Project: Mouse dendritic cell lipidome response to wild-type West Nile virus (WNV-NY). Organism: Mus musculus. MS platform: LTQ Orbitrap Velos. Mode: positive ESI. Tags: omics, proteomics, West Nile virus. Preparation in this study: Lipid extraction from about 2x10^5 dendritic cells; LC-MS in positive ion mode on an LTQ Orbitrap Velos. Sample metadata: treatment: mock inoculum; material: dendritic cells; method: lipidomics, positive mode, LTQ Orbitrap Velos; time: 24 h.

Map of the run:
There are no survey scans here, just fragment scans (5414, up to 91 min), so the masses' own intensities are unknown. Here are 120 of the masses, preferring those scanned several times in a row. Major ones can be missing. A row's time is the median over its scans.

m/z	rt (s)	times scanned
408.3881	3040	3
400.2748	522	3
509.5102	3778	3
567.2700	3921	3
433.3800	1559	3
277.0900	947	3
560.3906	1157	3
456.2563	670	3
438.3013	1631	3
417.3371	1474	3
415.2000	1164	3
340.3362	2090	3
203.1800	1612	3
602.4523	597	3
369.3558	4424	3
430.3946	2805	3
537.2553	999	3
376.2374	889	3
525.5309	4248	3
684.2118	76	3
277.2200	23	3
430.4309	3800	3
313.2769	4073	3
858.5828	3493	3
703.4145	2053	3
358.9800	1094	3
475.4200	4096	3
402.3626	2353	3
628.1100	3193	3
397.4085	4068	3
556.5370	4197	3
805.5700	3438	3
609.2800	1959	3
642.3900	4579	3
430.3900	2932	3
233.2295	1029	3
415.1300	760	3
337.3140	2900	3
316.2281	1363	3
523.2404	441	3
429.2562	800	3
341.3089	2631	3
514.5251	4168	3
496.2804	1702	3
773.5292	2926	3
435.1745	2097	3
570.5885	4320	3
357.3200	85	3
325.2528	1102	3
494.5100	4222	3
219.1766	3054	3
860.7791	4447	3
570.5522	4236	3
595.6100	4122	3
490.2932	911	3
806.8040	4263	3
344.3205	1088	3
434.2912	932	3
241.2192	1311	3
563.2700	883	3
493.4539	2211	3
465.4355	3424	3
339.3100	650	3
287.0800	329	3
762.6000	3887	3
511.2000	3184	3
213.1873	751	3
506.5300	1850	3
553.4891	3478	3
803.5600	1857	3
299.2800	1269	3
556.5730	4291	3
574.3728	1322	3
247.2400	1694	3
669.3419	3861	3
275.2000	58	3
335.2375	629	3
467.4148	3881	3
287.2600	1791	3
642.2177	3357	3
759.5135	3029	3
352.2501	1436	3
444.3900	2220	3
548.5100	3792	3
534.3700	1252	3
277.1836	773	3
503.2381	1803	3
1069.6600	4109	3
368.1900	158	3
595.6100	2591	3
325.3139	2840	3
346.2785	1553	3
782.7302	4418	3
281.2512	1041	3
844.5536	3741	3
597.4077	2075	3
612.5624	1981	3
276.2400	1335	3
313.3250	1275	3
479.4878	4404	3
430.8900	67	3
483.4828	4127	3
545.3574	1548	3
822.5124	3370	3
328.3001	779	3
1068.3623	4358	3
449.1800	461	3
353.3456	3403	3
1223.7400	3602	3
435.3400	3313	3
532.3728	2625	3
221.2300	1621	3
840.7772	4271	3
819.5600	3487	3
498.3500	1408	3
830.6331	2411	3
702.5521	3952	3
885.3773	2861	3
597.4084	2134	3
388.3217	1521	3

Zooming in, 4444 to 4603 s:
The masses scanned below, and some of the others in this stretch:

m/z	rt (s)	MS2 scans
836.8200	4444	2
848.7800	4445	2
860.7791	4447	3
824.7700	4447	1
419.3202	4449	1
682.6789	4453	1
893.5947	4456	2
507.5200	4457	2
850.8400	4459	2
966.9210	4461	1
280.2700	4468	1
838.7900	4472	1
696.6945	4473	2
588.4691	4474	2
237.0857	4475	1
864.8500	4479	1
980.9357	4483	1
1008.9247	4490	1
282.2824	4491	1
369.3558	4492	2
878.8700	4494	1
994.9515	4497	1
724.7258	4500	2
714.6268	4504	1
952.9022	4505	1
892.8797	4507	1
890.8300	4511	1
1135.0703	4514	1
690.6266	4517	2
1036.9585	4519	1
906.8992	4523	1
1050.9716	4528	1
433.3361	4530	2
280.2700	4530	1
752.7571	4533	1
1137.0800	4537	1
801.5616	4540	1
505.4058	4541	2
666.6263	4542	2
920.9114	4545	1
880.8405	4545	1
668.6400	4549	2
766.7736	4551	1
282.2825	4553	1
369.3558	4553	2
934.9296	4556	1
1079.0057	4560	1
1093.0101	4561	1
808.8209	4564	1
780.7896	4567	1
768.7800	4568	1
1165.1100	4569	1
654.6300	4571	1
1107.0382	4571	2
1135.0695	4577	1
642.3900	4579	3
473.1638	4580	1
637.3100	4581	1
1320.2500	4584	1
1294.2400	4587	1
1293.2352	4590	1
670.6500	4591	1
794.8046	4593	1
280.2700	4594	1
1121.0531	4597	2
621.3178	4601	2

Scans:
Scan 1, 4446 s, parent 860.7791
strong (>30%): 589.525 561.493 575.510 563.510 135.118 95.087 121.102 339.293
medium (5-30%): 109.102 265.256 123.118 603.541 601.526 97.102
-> triacylglycerol; TG 51:3; C54H98O6; [M+NH4]+.
Peaks: 95.087: C7H11+; 97.102: C7H13+; 109.102: C8H13+; 121.102: C9H13+; 123.118: C9H15+; 135.118: C10H15+; 265.256: C18H33O+; 339.293: C21H39O3+; 561.493: C36H65O4+; 563.510: C36H67O4+; 575.510: C37H67O4+; 589.525: C38H69O4+; 601.526: C39H69O4+; 603.541: C39H71O4+

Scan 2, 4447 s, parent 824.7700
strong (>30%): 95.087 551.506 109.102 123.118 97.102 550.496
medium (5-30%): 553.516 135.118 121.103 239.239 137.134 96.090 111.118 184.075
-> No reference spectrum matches. No confident formula. By mass alone: 137.134 C10H17+, 135.118 C10H15+, 123.118 C9H15+, 121.103 C9H13+, 111.118 C8H15+, 109.102 C8H13+, 97.102 C7H13+, 95.087 C7H11+.

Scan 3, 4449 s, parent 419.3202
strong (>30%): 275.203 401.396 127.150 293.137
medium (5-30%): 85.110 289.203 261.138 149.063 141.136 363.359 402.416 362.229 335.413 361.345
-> Best ion formula, uncertain: C26H43O4+. Much of the strong signal is not assigned to this ion.

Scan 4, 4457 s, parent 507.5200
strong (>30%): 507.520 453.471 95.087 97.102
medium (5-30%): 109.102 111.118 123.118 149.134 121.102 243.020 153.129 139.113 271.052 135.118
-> Best ion formula, uncertain: C34H67O2+.
Peaks: 95.087: C7H11+; 97.102: C7H13+; 109.102: C8H13+; 111.118: C8H15+; 121.102: C9H13+; 123.118: C9H15+; 135.118: C10H15+; 139.113: C9H15O+; 149.134: C11H17+; 153.129: C10H17O+; 453.471: C30H61O2+ (C4H6 lost); 507.520: C34H67O2+ (precursor)

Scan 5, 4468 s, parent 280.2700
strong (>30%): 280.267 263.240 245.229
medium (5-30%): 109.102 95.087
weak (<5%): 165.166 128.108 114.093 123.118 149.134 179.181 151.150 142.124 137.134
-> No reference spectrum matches. No confident formula.

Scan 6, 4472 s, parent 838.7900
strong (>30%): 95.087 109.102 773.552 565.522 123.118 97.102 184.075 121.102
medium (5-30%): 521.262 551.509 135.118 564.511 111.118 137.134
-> [M+NH4]+ of TG 49:0, C52H100O6 (rule-based lipid annotation). Only the total of carbons and double bonds is known.
Peaks: 95.087: C7H11+; 97.102: C7H13+; 109.102: C8H13+; 111.118: C8H15+; 121.102: C9H13+; 123.118: C9H15+; 135.118: C10H15+; 137.134: C10H17+; 551.509: C35H67O4+

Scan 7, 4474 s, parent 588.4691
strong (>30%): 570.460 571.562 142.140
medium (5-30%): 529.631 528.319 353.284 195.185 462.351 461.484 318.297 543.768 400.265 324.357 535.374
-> Best ion formula, uncertain: C36H62NO5+. This scan alone may not settle the call.

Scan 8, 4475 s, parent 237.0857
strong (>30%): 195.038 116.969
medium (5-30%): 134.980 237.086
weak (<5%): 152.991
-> Likely calcium adduct ion: CaC8H21O3S+.

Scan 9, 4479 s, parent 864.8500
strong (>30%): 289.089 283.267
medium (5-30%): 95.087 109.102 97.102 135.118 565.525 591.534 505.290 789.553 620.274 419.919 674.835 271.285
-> Best ion formula, uncertain: C55H110NO5+. This scan alone may not settle the call.

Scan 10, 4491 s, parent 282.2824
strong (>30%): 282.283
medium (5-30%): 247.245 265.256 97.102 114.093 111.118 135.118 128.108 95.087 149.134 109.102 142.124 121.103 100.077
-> Tentatively the lipid FA 18:1 amide (C18H35NO, [M+H]+).
Peaks: 95.087: C7H11+ (C11H25NO lost); 97.102: C7H13+ (C11H23NO lost); 100.077: C5H10NO+ (C13H26 lost); 109.102: C8H13+ (C10H23NO lost); 111.118: C8H15+ (C10H21NO lost); 114.093: C6H12NO+ (C12H24 lost); 121.103: C9H13+; 128.108: C7H14NO+ (C11H22 lost); 135.118: C10H15+; 142.124: C8H16NO+ (C10H20 lost); 149.134: C11H17+; 247.245: C18H31+ (H2O + NH3 lost); 265.256: C18H33O+ (NH3 lost); 282.283: C18H36NO+ (precursor)

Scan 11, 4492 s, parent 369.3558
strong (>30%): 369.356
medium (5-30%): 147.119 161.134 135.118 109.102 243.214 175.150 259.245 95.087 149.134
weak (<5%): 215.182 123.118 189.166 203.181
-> [M+H-H2O]+ of C27H46O; best candidate, uncertain: Cholesterol, CC(C)CCCC(C)C1CCC2C3CC=C4CC(O)CCC4(C)C3CCC12C. Likely class: Steroids and steroid derivatives.
Peaks: 95.087: C7H11+; 109.102: C8H13+; 123.118: C9H15+; 135.118: C10H15+; 147.119: C11H15+; 149.134: C11H17+; 161.134: C12H17+; 175.150: C13H19+ (C14H26 lost); 189.166: C14H21+ (C13H24 lost); 203.181: C15H23+ (C12H22 lost); 215.182: C16H23+ (C11H22 lost); 243.214: C18H27+ (C9H18 lost); 259.245: C19H31+ (C8H14 lost); 369.356: C27H45+ (precursor)
Chance of each structure for C27H46O [M+H-H2O]+: Cholesterol, CC(C)CCCC(C)C1CCC2C3CC=C4CC(O)CCC4(C)C3CCC12C, p=0.50; not listed, p=0.50

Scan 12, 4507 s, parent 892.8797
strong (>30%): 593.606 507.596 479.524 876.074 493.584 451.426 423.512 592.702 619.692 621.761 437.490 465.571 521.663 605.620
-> Best ion formula, uncertain: C57H114NO5+. This scan alone may not settle the call.

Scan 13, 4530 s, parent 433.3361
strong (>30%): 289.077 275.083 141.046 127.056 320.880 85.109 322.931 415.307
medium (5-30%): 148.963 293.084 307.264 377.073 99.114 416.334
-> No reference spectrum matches. No confident formula. By mass alone: 141.046 C9H5N2+, 127.056 C10H7+.

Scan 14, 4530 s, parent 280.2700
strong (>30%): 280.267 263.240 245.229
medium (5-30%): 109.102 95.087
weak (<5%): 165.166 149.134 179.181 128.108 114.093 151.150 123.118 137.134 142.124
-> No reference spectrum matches. No confident formula.

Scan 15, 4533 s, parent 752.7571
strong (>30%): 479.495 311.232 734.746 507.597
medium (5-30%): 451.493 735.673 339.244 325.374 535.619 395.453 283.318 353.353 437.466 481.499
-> Best ion formula, uncertain: C48H98NO4+. This scan alone may not settle the call.

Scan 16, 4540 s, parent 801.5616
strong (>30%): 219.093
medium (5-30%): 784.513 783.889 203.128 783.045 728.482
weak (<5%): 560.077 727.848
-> Tentatively Irganox 3114, CC(C)(C)c1cc(Cn2c(=O)n(Cc3cc(C(C)(C)C)c(O)c(C(C)(C)C)c3)c(=O)n(Cc3cc(C(C)(C)C)c(O)c(C(C)(C)C)c3)c2=O)cc(C(C)(C)C)c1O or a related isomer (C48H69N3O6, [M+NH4]+). This scan alone may not settle the call.
Peaks: 219.093: C15H11N2+
Chance of each structure for C48H69N3O6 [M+NH4]+: Irganox 3114, CC(C)(C)c1cc(Cn2c(=O)n(Cc3cc(C(C)(C)C)c(O)c(C(C)(C)C)c3)c(=O)n(Cc3cc(C(C)(C)C)c(O)c(C(C)(C)C)c3)c2=O)cc(C(C)(C)C)c1O, p=0.28; not listed, p=0.72

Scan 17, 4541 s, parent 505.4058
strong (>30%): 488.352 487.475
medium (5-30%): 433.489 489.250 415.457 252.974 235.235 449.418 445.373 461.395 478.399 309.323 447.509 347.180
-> Best ion formula, uncertain: C30H53N2O4+. This scan alone may not settle the call. Much of the strong signal is not assigned to this ion.

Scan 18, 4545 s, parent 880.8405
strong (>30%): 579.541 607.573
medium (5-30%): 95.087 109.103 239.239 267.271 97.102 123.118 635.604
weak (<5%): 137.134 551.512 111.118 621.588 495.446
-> Lipid: TG 52:0 (C55H106O6, [M+NH4]+).
Peaks: 95.087: C7H11+; 97.102: C7H13+; 109.103: C8H13+; 111.118: C8H15+; 123.118: C9H15+; 137.134: C10H17+; 239.239: C16H31O+; 267.271: C18H35O+; 551.512: C35H67O4+; 579.541: C37H71O4+; 607.573: C39H75O4+; 635.604: C41H79O4+

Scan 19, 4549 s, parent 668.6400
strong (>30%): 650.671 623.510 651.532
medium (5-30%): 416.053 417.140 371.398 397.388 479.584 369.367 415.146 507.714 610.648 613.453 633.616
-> Best ion formula, uncertain: C45H82NO2+.

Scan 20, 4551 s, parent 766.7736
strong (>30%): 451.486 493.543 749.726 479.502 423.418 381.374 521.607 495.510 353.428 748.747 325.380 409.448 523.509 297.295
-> Best ion formula, uncertain: C49H100NO4+. This scan alone may not settle the call.

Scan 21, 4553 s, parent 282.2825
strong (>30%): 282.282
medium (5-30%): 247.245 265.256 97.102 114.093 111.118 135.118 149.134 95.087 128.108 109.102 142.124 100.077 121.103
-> Tentatively the lipid FA 18:1 amide (C18H35NO, [M+H]+).
Peaks: 95.087: C7H11+ (C11H25NO lost); 97.102: C7H13+ (C11H23NO lost); 100.077: C5H10NO+ (C13H26 lost); 109.102: C8H13+ (C10H23NO lost); 111.118: C8H15+ (C10H21NO lost); 114.093: C6H12NO+ (C12H24 lost); 121.103: C9H13+; 128.108: C7H14NO+ (C11H22 lost); 135.118: C10H15+; 142.124: C8H16NO+ (C10H20 lost); 149.134: C11H17+; 247.245: C18H31+ (H2O + NH3 lost); 265.256: C18H33O+ (NH3 lost); 282.282: C18H36NO+ (precursor)

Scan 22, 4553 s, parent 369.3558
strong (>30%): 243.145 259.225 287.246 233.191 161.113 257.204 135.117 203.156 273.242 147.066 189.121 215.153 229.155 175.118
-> Ion formula C27H45+; adduct and structure open. This scan alone may not settle the call. Much of the strong signal is not assigned to this ion.

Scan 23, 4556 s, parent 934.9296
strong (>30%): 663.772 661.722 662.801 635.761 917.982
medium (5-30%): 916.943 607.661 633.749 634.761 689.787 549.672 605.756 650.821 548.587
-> Best ion formula, uncertain: C60H120NO5+. This scan alone may not settle the call.

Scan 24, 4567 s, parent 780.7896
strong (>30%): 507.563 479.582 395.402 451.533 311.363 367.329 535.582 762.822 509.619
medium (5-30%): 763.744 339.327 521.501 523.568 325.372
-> Best ion formula, uncertain: C50H102NO4+. This scan alone may not settle the call.

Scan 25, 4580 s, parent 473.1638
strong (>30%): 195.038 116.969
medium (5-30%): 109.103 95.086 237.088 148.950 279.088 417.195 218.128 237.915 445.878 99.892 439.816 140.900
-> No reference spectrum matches. No confident formula. By mass alone: 109.103 C8H13+, 95.086 C7H11+.

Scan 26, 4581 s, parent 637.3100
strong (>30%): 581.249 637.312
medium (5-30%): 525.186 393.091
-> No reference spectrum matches. Formula candidates: C29H49O15+ 0.41. Losses from the precursor: C4H8 to 581.249.

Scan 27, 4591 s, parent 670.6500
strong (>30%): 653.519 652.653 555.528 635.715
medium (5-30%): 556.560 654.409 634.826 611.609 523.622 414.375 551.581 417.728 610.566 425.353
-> Likely inorganic or metal-containing ion.

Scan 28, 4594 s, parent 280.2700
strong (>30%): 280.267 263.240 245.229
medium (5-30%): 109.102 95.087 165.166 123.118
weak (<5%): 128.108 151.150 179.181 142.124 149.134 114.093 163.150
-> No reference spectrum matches. No confident formula.

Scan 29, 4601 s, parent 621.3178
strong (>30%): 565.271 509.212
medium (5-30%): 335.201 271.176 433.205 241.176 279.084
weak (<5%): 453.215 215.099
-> Ion formula C33H51O7P2+; adduct and structure open. This scan alone may not settle the call. Much of the strong signal is not assigned to this ion.

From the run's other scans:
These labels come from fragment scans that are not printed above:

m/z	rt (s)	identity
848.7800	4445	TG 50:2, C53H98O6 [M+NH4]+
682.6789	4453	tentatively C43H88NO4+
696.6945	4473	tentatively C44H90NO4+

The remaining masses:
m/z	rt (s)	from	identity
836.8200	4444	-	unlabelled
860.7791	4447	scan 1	TG 51:3, C54H98O6 [M+NH4]+
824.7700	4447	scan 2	unlabelled
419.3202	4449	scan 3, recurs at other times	tentatively C26H43O4+ (the spectrum may be mixed) (perhaps background, or a peak's tail)
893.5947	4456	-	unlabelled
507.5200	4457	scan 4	tentatively C34H67O2+
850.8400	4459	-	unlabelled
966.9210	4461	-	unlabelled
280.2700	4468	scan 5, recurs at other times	unlabelled (perhaps background, or a peak's tail)
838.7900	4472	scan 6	TG 49:0, C52H100O6 [M+NH4]+
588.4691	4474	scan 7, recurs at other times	tentatively C36H62NO5+ (perhaps background, or a peak's tail)
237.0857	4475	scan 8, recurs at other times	probably a calcium adduct ion (perhaps background, or a peak's tail)
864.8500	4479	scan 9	tentatively C55H110NO5+
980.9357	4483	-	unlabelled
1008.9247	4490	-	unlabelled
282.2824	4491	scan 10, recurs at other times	tentatively FA 18:1 amide, C18H35NO [M+H]+, usually a lab contaminant (perhaps background, or a peak's tail)
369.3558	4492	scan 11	tentatively Cholesterol, C27H46O [M+H-H2O]+
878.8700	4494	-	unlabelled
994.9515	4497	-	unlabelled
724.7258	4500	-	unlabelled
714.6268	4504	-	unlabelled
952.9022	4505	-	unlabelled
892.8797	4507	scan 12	tentatively C57H114NO5+
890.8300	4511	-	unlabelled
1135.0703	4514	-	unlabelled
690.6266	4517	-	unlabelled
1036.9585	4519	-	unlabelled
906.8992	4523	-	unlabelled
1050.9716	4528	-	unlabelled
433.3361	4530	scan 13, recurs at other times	unlabelled (perhaps background, or a peak's tail)
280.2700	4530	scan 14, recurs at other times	unlabelled (perhaps background, or a peak's tail)
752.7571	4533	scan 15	tentatively C48H98NO4+
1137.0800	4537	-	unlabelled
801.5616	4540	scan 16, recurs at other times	tentatively Irganox 3114 or an isomer, C48H69N3O6 [M+NH4]+, usually a lab contaminant (perhaps background, or a peak's tail)
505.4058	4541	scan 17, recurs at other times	tentatively C30H53N2O4+ (the spectrum may be mixed) (perhaps background, or a peak's tail)
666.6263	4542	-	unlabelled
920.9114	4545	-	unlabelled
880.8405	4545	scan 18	TG 52:0, C55H106O6 [M+NH4]+
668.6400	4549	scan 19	tentatively C45H82NO2+
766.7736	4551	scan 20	tentatively C49H100NO4+
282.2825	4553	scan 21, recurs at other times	tentatively FA 18:1 amide, C18H35NO [M+H]+, usually a lab contaminant (perhaps background, or a peak's tail)
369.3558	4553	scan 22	probably C27H45+ (the spectrum may be mixed)
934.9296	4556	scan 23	tentatively C60H120NO5+
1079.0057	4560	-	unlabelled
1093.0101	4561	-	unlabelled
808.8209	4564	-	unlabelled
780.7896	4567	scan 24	tentatively C50H102NO4+
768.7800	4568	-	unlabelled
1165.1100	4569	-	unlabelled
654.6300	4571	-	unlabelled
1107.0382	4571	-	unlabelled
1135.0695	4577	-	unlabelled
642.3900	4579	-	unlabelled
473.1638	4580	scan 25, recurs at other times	unlabelled (perhaps background, or a peak's tail)
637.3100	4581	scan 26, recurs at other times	unlabelled (perhaps background, or a peak's tail)
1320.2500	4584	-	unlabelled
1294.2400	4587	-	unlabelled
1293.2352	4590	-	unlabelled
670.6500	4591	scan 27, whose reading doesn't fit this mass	unlabelled
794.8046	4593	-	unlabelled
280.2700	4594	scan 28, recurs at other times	unlabelled (perhaps background, or a peak's tail)
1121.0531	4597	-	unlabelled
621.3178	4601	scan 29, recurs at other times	probably C33H51O7P2+ (the spectrum may be mixed) (perhaps background, or a peak's tail)